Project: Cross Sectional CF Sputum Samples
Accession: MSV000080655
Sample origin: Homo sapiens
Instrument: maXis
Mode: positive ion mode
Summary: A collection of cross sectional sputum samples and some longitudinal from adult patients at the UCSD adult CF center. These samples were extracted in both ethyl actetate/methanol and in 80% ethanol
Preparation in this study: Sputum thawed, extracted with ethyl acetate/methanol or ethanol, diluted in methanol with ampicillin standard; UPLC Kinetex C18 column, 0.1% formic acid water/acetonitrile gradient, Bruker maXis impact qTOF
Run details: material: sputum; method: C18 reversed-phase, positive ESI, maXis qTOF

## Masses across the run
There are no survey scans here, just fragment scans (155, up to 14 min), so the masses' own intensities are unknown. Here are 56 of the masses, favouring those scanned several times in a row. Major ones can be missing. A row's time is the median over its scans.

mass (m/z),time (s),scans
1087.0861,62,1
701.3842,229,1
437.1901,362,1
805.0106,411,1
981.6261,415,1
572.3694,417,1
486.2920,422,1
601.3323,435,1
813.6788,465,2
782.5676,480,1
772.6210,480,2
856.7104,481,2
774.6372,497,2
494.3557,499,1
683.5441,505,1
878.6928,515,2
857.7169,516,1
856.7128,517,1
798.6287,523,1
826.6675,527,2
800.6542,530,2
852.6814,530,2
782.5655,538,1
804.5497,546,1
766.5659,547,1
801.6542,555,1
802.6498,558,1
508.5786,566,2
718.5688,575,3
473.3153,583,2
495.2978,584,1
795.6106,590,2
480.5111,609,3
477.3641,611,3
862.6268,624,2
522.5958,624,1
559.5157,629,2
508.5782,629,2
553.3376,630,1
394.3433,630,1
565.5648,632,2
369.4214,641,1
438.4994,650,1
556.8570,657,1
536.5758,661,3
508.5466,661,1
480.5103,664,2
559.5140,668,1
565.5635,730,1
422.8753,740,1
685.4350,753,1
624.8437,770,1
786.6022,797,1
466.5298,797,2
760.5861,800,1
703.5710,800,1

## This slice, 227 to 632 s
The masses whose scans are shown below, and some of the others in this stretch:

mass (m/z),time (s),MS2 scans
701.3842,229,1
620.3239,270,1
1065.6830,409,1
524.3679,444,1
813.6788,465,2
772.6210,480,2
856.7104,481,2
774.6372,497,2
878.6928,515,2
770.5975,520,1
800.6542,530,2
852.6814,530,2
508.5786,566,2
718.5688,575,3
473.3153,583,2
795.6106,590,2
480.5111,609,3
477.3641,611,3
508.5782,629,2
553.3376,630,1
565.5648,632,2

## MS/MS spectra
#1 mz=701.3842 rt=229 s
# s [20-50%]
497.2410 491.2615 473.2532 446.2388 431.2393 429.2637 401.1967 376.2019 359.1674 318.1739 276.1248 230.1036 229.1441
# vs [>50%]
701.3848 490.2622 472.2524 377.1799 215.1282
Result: Ranked ion formulas (unconfirmed): C44H50FN4O3+ 0.40.

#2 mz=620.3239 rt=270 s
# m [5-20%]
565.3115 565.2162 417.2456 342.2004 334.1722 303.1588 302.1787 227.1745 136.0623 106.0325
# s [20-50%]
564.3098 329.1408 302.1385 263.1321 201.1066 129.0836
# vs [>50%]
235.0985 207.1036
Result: Losses from the precursor: C8H13NO5 to 417.2456.

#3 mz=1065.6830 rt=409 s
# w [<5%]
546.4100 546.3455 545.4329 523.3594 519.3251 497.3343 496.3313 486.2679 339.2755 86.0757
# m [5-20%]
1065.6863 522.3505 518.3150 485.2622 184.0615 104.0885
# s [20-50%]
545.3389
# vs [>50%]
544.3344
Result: Tentative composition C52H104N2NaO14P2+. This ion alone may not settle the call. Much of the strong signal is not assigned to this ion.

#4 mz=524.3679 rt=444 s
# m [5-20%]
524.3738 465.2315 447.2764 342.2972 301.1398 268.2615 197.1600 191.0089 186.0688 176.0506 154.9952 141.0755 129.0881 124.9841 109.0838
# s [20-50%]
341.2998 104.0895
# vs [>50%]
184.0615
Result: Tentative composition C26H55NO7P+. This scan alone may not settle the call.

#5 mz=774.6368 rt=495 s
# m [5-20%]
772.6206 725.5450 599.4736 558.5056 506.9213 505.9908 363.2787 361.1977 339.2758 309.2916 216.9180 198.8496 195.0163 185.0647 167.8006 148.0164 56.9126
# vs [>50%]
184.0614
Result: Ion C44H89NO7P+, likely [M+H]+ of C44H88NO7P; structure open. Class: Glycerophospholipids. This scan alone may not settle the call.
Assigned peaks: m/z 148.0164 C4H7NO3P+

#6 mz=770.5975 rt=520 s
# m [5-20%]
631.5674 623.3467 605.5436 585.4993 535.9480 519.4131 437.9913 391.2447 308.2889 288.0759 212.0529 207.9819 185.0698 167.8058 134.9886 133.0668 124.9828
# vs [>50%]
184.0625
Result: Tentative composition C44H83NO7P+. The selected precursor is its M+2 isotope peak.

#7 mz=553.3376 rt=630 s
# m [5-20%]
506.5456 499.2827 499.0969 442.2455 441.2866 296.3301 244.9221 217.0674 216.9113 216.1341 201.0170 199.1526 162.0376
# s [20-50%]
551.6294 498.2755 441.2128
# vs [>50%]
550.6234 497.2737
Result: Losses from the precursor: C4H8 to 497.2737.

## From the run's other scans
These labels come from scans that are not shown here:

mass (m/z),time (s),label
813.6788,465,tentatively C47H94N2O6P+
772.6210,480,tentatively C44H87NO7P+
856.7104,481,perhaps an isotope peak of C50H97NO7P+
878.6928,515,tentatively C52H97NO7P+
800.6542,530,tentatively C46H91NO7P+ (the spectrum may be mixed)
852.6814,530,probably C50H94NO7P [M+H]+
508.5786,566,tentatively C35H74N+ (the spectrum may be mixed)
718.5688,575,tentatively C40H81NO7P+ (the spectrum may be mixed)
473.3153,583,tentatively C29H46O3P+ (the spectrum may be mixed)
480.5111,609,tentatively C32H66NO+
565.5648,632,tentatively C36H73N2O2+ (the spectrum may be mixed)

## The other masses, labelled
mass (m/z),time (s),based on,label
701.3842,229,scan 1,unassigned
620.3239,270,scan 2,unassigned
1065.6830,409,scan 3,tentatively C52H104N2NaO14P2+ (the spectrum may be mixed)
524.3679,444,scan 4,tentatively C26H55NO7P+
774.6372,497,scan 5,probably C44H88NO7P [M+H]+
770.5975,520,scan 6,perhaps an isotope peak of C44H83NO7P+
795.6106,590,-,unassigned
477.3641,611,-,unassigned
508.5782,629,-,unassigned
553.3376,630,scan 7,unassigned